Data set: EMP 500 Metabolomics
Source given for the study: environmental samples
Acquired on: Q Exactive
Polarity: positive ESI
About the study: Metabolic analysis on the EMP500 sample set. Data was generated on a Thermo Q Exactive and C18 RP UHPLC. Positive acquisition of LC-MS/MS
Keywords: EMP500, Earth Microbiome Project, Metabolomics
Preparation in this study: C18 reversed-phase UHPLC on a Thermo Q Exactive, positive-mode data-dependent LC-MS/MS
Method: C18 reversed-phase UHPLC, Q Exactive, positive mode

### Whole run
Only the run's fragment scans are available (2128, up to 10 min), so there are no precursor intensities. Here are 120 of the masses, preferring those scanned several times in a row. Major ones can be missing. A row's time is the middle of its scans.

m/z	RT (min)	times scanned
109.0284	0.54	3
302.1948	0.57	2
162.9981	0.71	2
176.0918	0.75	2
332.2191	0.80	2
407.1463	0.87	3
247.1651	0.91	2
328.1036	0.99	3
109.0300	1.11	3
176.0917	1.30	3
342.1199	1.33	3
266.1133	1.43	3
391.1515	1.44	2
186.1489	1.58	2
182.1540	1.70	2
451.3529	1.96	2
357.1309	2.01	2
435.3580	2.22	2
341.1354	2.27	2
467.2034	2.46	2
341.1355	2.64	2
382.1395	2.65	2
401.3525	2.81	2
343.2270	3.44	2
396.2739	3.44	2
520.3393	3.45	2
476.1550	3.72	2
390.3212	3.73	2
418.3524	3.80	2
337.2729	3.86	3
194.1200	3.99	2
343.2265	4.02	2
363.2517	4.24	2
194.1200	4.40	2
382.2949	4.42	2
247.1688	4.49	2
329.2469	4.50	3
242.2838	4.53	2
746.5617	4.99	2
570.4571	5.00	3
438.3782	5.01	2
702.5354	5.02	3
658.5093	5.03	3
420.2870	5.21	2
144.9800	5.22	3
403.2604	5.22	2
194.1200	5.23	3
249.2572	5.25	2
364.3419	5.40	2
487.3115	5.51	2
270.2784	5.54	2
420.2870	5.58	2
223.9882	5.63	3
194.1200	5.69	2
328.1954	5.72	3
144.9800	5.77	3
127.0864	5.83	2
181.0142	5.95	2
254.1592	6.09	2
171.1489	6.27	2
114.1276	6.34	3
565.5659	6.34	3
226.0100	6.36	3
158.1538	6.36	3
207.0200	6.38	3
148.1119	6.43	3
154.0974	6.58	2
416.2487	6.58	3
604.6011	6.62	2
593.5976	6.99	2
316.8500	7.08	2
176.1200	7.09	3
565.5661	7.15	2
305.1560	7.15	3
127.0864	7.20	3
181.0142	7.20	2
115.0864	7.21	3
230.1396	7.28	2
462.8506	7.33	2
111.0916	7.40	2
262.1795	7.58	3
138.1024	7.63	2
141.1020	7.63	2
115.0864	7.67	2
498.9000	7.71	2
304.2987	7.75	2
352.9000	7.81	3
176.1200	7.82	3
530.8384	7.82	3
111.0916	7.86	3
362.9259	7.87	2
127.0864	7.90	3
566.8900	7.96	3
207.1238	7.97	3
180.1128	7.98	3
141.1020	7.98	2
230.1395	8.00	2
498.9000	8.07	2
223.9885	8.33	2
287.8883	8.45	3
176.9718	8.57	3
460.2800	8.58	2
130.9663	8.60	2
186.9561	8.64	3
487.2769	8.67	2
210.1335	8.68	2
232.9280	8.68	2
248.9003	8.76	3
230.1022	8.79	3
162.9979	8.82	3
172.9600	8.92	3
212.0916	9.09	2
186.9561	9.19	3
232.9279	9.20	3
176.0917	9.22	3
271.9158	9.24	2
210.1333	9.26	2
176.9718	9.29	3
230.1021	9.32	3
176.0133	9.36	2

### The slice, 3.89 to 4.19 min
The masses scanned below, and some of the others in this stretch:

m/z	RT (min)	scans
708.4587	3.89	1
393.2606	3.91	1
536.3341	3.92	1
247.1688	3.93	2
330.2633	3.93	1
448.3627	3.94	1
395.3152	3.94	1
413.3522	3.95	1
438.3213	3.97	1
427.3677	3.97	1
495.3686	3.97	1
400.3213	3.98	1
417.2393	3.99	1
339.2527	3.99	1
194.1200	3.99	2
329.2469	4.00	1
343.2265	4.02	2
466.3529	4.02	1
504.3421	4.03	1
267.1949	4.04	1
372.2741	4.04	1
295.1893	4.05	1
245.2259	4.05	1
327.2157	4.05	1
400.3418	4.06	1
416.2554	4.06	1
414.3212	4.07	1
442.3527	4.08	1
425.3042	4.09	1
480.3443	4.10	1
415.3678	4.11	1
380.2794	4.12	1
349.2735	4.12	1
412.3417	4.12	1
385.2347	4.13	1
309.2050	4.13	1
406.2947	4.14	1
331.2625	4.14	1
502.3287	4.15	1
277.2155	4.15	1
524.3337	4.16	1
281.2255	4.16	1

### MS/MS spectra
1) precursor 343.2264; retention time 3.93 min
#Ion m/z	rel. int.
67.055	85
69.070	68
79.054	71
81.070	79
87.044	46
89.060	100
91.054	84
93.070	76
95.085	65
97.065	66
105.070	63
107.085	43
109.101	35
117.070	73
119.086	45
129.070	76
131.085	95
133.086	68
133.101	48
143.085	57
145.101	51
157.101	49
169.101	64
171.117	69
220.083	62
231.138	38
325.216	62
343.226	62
Composition C22H31O3+; not identified further.
Peaks: m/z 67.055 C5H7+; m/z 69.070 C5H9+; m/z 79.054 C6H7+; m/z 81.070 C6H9+; m/z 87.044 C4H7O2+; m/z 91.054 C7H7+; m/z 93.070 C7H9+; m/z 95.085 C7H11+; m/z 97.065 C6H9O+; m/z 105.070 C8H9+; m/z 107.085 C8H11+; m/z 109.101 C8H13+; m/z 117.070 C9H9+; m/z 119.086 C9H11+; m/z 129.070 C10H9+; m/z 131.085 C10H11+; m/z 133.101 C10H13+; m/z 143.085 C11H11+; m/z 145.101 C11H13+; m/z 157.101 C12H13+; m/z 169.101 C13H13+; m/z 171.117 C13H15+; m/z 231.138 C15H19O2+; m/z 325.216 C22H29O2+ loss of H2O; m/z 343.226 precursor

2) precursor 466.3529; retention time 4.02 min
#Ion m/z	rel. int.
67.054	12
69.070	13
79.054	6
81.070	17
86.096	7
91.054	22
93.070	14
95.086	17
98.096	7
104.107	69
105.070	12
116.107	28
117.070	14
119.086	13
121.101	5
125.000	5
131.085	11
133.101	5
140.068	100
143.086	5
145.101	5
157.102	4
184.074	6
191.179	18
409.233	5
Ion formula probably C27H48NO5+. A better scan would help confirm this.
Peaks: m/z 67.054 C5H7+; m/z 69.070 C5H9+; m/z 79.054 C6H7+; m/z 81.070 C6H9+; m/z 91.054 C7H7+; m/z 93.070 C7H9+; m/z 95.086 C7H11+; m/z 105.070 C8H9+; m/z 117.070 C9H9+; m/z 119.086 C9H11+; m/z 121.101 C9H13+; m/z 131.085 C10H11+; m/z 133.101 C10H13+; m/z 143.086 C11H11+; m/z 145.101 C11H13+; m/z 157.102 C12H13+; m/z 191.179 C14H23+

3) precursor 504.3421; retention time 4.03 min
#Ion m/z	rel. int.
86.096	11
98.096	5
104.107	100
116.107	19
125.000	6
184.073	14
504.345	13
Likely formula C26H50NO6P ([M+H]+, ion C26H51NO6P+). A better scan would help confirm this.
Peaks: m/z 86.096 C5H12N+; m/z 98.096 C6H12N+; m/z 104.107 C5H14NO+; m/z 116.107 C6H14NO+; m/z 125.000 C2H6O4P+; m/z 184.073 C5H15NO4P+; m/z 504.345 precursor

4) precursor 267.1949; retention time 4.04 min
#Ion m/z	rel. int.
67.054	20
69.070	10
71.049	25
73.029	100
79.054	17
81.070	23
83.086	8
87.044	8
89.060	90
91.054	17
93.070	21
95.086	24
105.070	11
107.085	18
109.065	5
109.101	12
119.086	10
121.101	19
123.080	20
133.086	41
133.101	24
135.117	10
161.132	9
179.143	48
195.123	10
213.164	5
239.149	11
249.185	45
Composition C16H27O3+; not identified further.
Peaks: m/z 67.054 C5H7+; m/z 69.070 C5H9+; m/z 71.049 C4H7O+; m/z 73.029 C3H5O2+; m/z 79.054 C6H7+; m/z 81.070 C6H9+; m/z 83.086 C6H11+; m/z 87.044 C4H7O2+; m/z 91.054 C7H7+; m/z 93.070 C7H9+; m/z 95.086 C7H11+; m/z 105.070 C8H9+; m/z 107.085 C8H11+; m/z 109.065 C7H9O+; m/z 109.101 C8H13+; m/z 119.086 C9H11+; m/z 121.101 C9H13+; m/z 123.080 C8H11O+; m/z 133.101 C10H13+; m/z 135.117 C10H15+; m/z 161.132 C12H17+; m/z 179.143 C12H19O+ loss of C4H8O2; m/z 213.164 C16H21+ loss of 3 H2O; m/z 249.185 C16H25O2+ loss of H2O

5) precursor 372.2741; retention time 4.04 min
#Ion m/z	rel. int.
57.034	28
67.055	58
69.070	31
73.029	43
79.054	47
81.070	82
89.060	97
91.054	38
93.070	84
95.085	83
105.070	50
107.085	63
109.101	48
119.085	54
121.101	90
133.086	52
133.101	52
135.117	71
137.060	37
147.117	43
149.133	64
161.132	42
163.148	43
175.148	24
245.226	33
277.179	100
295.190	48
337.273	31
Composition C20H38NO5+; not identified further.
Peaks: m/z 57.034 C3H5O+; m/z 67.055 C5H7+; m/z 69.070 C5H9+; m/z 73.029 C3H5O2+; m/z 79.054 C6H7+; m/z 81.070 C6H9+; m/z 91.054 C7H7+; m/z 93.070 C7H9+; m/z 95.085 C7H11+; m/z 105.070 C8H9+; m/z 107.085 C8H11+; m/z 109.101 C8H13+; m/z 119.085 C9H11+; m/z 121.101 C9H13+; m/z 133.101 C10H13+; m/z 135.117 C10H15+; m/z 137.060 C8H9O2+; m/z 147.117 C11H15+; m/z 149.133 C11H17+; m/z 161.132 C12H17+; m/z 163.148 C12H19+; m/z 175.148 C13H19+; m/z 245.226 C18H29+; m/z 277.179 C17H25O3+; m/z 295.190 C17H27O4+
Candidates for C20H34O5 [M+NH4]+, with the chance of each: 0.25 alprostadil, CCCCCC(O)C=CC1C(O)CC(=O)C1CCCCCCC(=O)O; 0.08 Prostaglandin H1, CCCCCC(O)C=CC1C2CC(OO2)C1CCCCCCC(=O)O; 0.67 something else

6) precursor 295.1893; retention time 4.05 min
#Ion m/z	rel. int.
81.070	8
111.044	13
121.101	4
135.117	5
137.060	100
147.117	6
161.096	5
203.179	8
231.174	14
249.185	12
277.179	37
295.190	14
Composition C17H27O4+; not identified further.
Peaks: m/z 81.070 C6H9+; m/z 111.044 C6H7O2+; m/z 121.101 C9H13+; m/z 135.117 C10H15+; m/z 137.060 C8H9O2+; m/z 147.117 C11H15+; m/z 161.096 C11H13O+; m/z 203.179 C15H23+ loss of C2H4O4; m/z 231.174 C16H23O+ loss of CH2O2 + H2O; m/z 249.185 C16H25O2+ loss of CH2O2; m/z 277.179 C17H25O3+ loss of H2O; m/z 295.190 precursor

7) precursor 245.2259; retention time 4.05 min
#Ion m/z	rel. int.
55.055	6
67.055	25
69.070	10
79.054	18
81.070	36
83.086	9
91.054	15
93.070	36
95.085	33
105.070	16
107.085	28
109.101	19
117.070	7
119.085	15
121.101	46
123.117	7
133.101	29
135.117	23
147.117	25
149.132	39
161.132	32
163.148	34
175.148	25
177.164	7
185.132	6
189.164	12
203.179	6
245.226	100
Composition C18H29+; not identified further.
Peaks: m/z 55.055 C4H7+; m/z 67.055 C5H7+; m/z 69.070 C5H9+; m/z 79.054 C6H7+; m/z 81.070 C6H9+; m/z 83.086 C6H11+; m/z 91.054 C7H7+; m/z 93.070 C7H9+; m/z 95.085 C7H11+; m/z 105.070 C8H9+; m/z 107.085 C8H11+; m/z 109.101 C8H13+; m/z 117.070 C9H9+; m/z 119.085 C9H11+; m/z 121.101 C9H13+; m/z 123.117 C9H15+; m/z 133.101 C10H13+; m/z 135.117 C10H15+; m/z 147.117 C11H15+ loss of C7H14; m/z 149.132 C11H17+ loss of C7H12; m/z 161.132 C12H17+ loss of C6H12; m/z 163.148 C12H19+ loss of C6H10; m/z 175.148 C13H19+ loss of C5H10; m/z 177.164 C13H21+ loss of C5H8; m/z 189.164 C14H21+ loss of C4H8; m/z 203.179 C15H23+ loss of C3H6; m/z 245.226 precursor

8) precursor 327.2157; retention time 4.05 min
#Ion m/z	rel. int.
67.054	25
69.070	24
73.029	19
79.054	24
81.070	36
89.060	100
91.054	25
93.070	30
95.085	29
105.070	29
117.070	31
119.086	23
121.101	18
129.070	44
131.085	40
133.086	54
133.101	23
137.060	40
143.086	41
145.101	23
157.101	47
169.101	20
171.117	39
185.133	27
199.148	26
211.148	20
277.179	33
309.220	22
Composition C18H31O5+; not identified further. This ion alone may not settle the call.
Peaks: m/z 67.054 C5H7+; m/z 69.070 C5H9+; m/z 73.029 C3H5O2+; m/z 79.054 C6H7+; m/z 81.070 C6H9+; m/z 91.054 C7H7+; m/z 93.070 C7H9+; m/z 95.085 C7H11+; m/z 105.070 C8H9+; m/z 117.070 C9H9+; m/z 119.086 C9H11+; m/z 121.101 C9H13+; m/z 129.070 C10H9+; m/z 131.085 C10H11+; m/z 133.101 C10H13+; m/z 137.060 C8H9O2+; m/z 143.086 C11H11+; m/z 145.101 C11H13+; m/z 157.101 C12H13+; m/z 169.101 C13H13+; m/z 171.117 C13H15+; m/z 199.148 C15H19+; m/z 211.148 C16H19+; m/z 277.179 C17H25O3+

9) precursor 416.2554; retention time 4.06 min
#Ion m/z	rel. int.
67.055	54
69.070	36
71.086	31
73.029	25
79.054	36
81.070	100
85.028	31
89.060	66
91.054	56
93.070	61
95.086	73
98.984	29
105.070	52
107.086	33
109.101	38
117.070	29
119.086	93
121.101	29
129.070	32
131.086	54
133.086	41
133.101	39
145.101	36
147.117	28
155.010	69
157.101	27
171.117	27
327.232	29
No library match. Candidate ion formulas, none certain: C21H39NO5P+, score 0.22. Low-mass fragments fit 171.117 C13H15+, 157.101 C12H13+, 147.117 C11H15+, 145.101 C11H13+, 133.101 C10H13+, 133.086 C6H13O3+, 131.086 C10H11+, 129.070 C10H9+, 121.101 C9H13+, 119.086 C9H11+, 117.070 C9H9+, 109.101 C8H13+, 107.086 C8H11+, 105.070 C8H9+, 95.086 C7H11+, 93.070 C7H9+, 91.054 C7H7+, 89.060 C4H9O2+, 85.028 C4H5O2+, 81.070 C6H9+, 79.054 C6H7+, 73.029 C3H5O2+, 71.086 C5H11+, 69.070 C5H9+, 67.055 C5H7+.

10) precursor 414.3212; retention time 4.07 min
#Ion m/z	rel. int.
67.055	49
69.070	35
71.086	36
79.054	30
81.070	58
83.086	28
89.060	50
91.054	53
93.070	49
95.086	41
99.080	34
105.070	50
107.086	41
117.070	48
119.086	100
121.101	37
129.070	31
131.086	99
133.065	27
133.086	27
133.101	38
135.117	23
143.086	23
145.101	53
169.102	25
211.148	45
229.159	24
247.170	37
Ion formula probably C23H44NO5+.
Peaks: m/z 67.055 C5H7+; m/z 69.070 C5H9+; m/z 71.086 C5H11+; m/z 79.054 C6H7+; m/z 81.070 C6H9+; m/z 83.086 C6H11+; m/z 91.054 C7H7+; m/z 93.070 C7H9+; m/z 95.086 C7H11+; m/z 99.080 C6H11O+; m/z 105.070 C8H9+; m/z 107.086 C8H11+; m/z 117.070 C9H9+; m/z 119.086 C9H11+; m/z 121.101 C9H13+; m/z 129.070 C10H9+; m/z 131.086 C10H11+; m/z 133.065 C9H9O+; m/z 133.101 C10H13+; m/z 135.117 C10H15+; m/z 143.086 C11H11+; m/z 145.101 C11H13+; m/z 169.102 C13H13+; m/z 211.148 C16H19+

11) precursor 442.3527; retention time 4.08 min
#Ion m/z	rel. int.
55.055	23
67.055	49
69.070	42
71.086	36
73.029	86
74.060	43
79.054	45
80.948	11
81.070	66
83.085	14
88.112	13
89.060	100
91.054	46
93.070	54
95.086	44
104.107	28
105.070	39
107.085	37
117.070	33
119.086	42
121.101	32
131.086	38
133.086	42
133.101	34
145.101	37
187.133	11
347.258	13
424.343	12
Ion formula probably C25H48NO5+. A better scan would help confirm this.
Peaks: m/z 55.055 C4H7+; m/z 67.055 C5H7+; m/z 69.070 C5H9+; m/z 71.086 C5H11+; m/z 73.029 C3H5O2+; m/z 74.060 C3H8NO+; m/z 79.054 C6H7+; m/z 81.070 C6H9+; m/z 83.085 C6H11+; m/z 88.112 C5H14N+; m/z 91.054 C7H7+; m/z 93.070 C7H9+; m/z 95.086 C7H11+; m/z 104.107 C5H14NO+; m/z 105.070 C8H9+; m/z 107.085 C8H11+; m/z 117.070 C9H9+; m/z 119.086 C9H11+; m/z 121.101 C9H13+; m/z 131.086 C10H11+; m/z 133.101 C10H13+; m/z 145.101 C11H13+; m/z 187.133 C10H19O3+; m/z 347.258 C22H35O3+; m/z 424.343 C25H46NO4+ loss of H2O

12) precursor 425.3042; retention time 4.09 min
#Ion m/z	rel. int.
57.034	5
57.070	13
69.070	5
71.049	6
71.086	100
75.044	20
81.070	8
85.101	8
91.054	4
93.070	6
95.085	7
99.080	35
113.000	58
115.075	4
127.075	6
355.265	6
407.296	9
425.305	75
Ion formula probably C28H41O3+.
Peaks: m/z 57.034 C3H5O+; m/z 57.070 C4H9+; m/z 69.070 C5H9+; m/z 71.049 C4H7O+; m/z 71.086 C5H11+; m/z 75.044 C3H7O2+; m/z 81.070 C6H9+; m/z 85.101 C6H13+; m/z 91.054 C7H7+; m/z 93.070 C7H9+; m/z 95.085 C7H11+; m/z 99.080 C6H11O+; m/z 115.075 C6H11O2+; m/z 127.075 C7H11O2+; m/z 407.296 C28H39O2+ loss of H2O; m/z 425.305 precursor

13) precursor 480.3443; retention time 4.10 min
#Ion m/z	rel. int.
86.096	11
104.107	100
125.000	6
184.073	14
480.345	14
Composition C24H51NO6P+; not identified further. Likely class: Glycerophospholipids.
Peaks: m/z 86.096 C5H12N+; m/z 104.107 C5H14NO+; m/z 125.000 C2H6O4P+; m/z 184.073 C5H15NO4P+; m/z 480.345 precursor

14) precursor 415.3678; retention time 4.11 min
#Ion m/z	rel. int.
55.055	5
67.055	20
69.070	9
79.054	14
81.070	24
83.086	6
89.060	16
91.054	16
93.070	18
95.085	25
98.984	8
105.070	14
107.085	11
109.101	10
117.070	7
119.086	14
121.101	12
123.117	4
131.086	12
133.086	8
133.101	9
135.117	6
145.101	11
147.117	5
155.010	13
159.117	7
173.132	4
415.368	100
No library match. Formula: undetermined. Low-mass fragments fit 173.132 C13H17+, 159.117 C12H15+, 147.117 C11H15+, 145.101 C11H13+, 135.117 C10H15+, 133.101 C10H13+, 133.086 C6H13O3+, 131.086 C10H11+, 123.117 C9H15+, 121.101 C9H13+, 119.086 C9H11+, 117.070 C9H9+, 109.101 C8H13+, 107.085 C8H11+, 105.070 C8H9+, 95.085 C7H11+, 93.070 C7H9+, 91.054 C7H7+, 89.060 C4H9O2+, 83.086 C6H11+, 81.070 C6H9+, 79.054 C6H7+, 69.070 C5H9+, 67.055 C5H7+, 55.055 C4H7+.

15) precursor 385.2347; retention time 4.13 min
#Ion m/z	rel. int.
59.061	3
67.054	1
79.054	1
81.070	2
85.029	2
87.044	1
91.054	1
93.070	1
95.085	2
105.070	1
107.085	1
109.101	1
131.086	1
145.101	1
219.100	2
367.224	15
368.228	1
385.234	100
Likely formula C22H34O4 ([M+Na]+, ion C22H34NaO4+).
Peaks: m/z 67.054 C5H7+; m/z 79.054 C6H7+; m/z 81.070 C6H9+; m/z 85.029 C4H5O2+; m/z 87.044 C4H7O2+; m/z 91.054 C7H7+; m/z 93.070 C7H9+; m/z 95.085 C7H11+; m/z 105.070 C8H9+; m/z 107.085 C8H11+; m/z 109.101 C8H13+; m/z 131.086 C10H11+; m/z 145.101 C11H13+; m/z 219.100 C11H16NaO3+; m/z 367.224 C22H32NaO3+ loss of H2O; m/z 385.234 precursor

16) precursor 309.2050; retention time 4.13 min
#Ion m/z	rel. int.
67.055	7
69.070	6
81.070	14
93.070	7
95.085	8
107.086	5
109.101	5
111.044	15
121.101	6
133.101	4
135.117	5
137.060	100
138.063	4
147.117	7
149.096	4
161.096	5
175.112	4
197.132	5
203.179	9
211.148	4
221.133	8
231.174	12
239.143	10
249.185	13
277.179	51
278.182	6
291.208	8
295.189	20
Likely formula C18H28O4 ([M+H]+, ion C18H29O4+).
Peaks: m/z 67.055 C5H7+; m/z 69.070 C5H9+; m/z 81.070 C6H9+; m/z 93.070 C7H9+; m/z 95.085 C7H11+; m/z 107.086 C8H11+; m/z 109.101 C8H13+; m/z 111.044 C6H7O2+; m/z 121.101 C9H13+; m/z 133.101 C10H13+; m/z 135.117 C10H15+; m/z 137.060 C8H9O2+; m/z 147.117 C11H15+; m/z 149.096 C10H13O+; m/z 161.096 C11H13O+; m/z 175.112 C12H15O+; m/z 197.132 C15H17+; m/z 203.179 C15H23+; m/z 211.148 C16H19+; m/z 221.133 C17H17+; m/z 231.174 C16H23O+ loss of C2H6O3; m/z 239.143 C17H19O+; m/z 249.185 C16H25O2+ loss of C2H4O2; m/z 277.179 C17H25O3+ loss of CH4O; m/z 295.189 C17H27O4+ loss of CH2

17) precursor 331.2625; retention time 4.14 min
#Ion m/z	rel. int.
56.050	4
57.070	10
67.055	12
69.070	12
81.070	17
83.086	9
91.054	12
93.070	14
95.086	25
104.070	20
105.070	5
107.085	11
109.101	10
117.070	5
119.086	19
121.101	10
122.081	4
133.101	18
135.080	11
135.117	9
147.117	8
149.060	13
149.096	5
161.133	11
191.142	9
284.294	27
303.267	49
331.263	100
Composition C22H35O2+; not identified further.
Peaks: m/z 57.070 C4H9+; m/z 67.055 C5H7+; m/z 69.070 C5H9+; m/z 81.070 C6H9+; m/z 83.086 C6H11+; m/z 91.054 C7H7+; m/z 93.070 C7H9+; m/z 95.086 C7H11+; m/z 105.070 C8H9+; m/z 107.085 C8H11+; m/z 109.101 C8H13+; m/z 117.070 C9H9+; m/z 119.086 C9H11+; m/z 121.101 C9H13+; m/z 133.101 C10H13+; m/z 135.080 C9H11O+; m/z 135.117 C10H15+; m/z 147.117 C11H15+; m/z 149.060 C9H9O2+; m/z 149.096 C10H13O+; m/z 161.133 C12H17+; m/z 191.142 C13H19O+; m/z 303.267 C21H35O+ loss of CO; m/z 331.263 precursor

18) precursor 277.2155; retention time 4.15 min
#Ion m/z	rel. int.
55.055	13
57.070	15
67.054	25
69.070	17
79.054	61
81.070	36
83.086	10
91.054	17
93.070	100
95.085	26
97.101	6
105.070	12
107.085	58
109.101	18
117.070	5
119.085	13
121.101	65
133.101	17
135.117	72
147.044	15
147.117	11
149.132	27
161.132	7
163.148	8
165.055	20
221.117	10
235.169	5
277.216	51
Composition C18H29O2+; not identified further.
Peaks: m/z 55.055 C4H7+; m/z 57.070 C4H9+; m/z 67.054 C5H7+; m/z 69.070 C5H9+; m/z 79.054 C6H7+; m/z 81.070 C6H9+; m/z 83.086 C6H11+; m/z 91.054 C7H7+; m/z 93.070 C7H9+; m/z 95.085 C7H11+; m/z 97.101 C7H13+; m/z 105.070 C8H9+; m/z 107.085 C8H11+; m/z 109.101 C8H13+; m/z 117.070 C9H9+; m/z 119.085 C9H11+; m/z 121.101 C9H13+; m/z 133.101 C10H13+; m/z 135.117 C10H15+; m/z 147.117 C11H15+; m/z 149.132 C11H17+; m/z 161.132 C12H17+; m/z 163.148 C12H19+; m/z 235.169 C15H23O2+ loss of C3H6; m/z 277.216 precursor

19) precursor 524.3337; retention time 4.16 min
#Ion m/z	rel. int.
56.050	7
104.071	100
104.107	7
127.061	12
Ion formula probably C25H51NO8P+.
Peaks: m/z 56.050 C3H6N+; m/z 104.071 C4H10NO2+; m/z 104.107 C5H14NO+

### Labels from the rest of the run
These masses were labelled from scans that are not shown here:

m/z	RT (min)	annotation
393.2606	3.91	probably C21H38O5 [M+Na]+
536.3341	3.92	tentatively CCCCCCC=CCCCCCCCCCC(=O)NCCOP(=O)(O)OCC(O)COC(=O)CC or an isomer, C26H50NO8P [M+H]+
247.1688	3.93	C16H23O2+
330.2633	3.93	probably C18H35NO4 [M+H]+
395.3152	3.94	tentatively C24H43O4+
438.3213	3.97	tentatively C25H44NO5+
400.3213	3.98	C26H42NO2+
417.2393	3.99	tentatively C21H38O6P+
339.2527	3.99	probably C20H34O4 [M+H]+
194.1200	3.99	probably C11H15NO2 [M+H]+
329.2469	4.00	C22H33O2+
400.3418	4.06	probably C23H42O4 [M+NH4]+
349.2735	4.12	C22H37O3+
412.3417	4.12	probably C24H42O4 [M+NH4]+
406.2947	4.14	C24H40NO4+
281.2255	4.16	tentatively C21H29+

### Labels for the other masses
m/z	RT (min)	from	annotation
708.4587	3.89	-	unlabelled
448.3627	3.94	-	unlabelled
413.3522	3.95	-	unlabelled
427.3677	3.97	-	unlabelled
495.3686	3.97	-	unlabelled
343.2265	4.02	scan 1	C22H31O3+
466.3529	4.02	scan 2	tentatively C27H48NO5+
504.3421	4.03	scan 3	probably C26H50NO6P [M+H]+
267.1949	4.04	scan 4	C16H27O3+
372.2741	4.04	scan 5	C20H38NO5+
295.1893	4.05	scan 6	C17H27O4+
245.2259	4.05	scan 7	C18H29+
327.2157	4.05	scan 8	probably C18H31O5+
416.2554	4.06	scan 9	unlabelled
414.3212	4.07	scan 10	tentatively C23H44NO5+
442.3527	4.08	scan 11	tentatively C25H48NO5+
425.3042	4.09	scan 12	tentatively C28H41O3+
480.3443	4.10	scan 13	C24H51NO6P+
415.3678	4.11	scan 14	unlabelled
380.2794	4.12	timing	probably [M+NH4]+ of the molecule that gives 385.2347 (C22H34O4)
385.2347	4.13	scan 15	probably C22H34O4 [M+Na]+
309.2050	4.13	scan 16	probably C18H28O4 [M+H]+
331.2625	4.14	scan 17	C22H35O2+
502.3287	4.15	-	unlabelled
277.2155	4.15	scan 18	C18H29O2+
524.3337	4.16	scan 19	tentatively C25H51NO8P+

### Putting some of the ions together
- At 4.13 min, 2 masses probably come from one molecule, C22H34O4: 385.2347 [M+Na]+ and 380.2794 [M+NH4]+.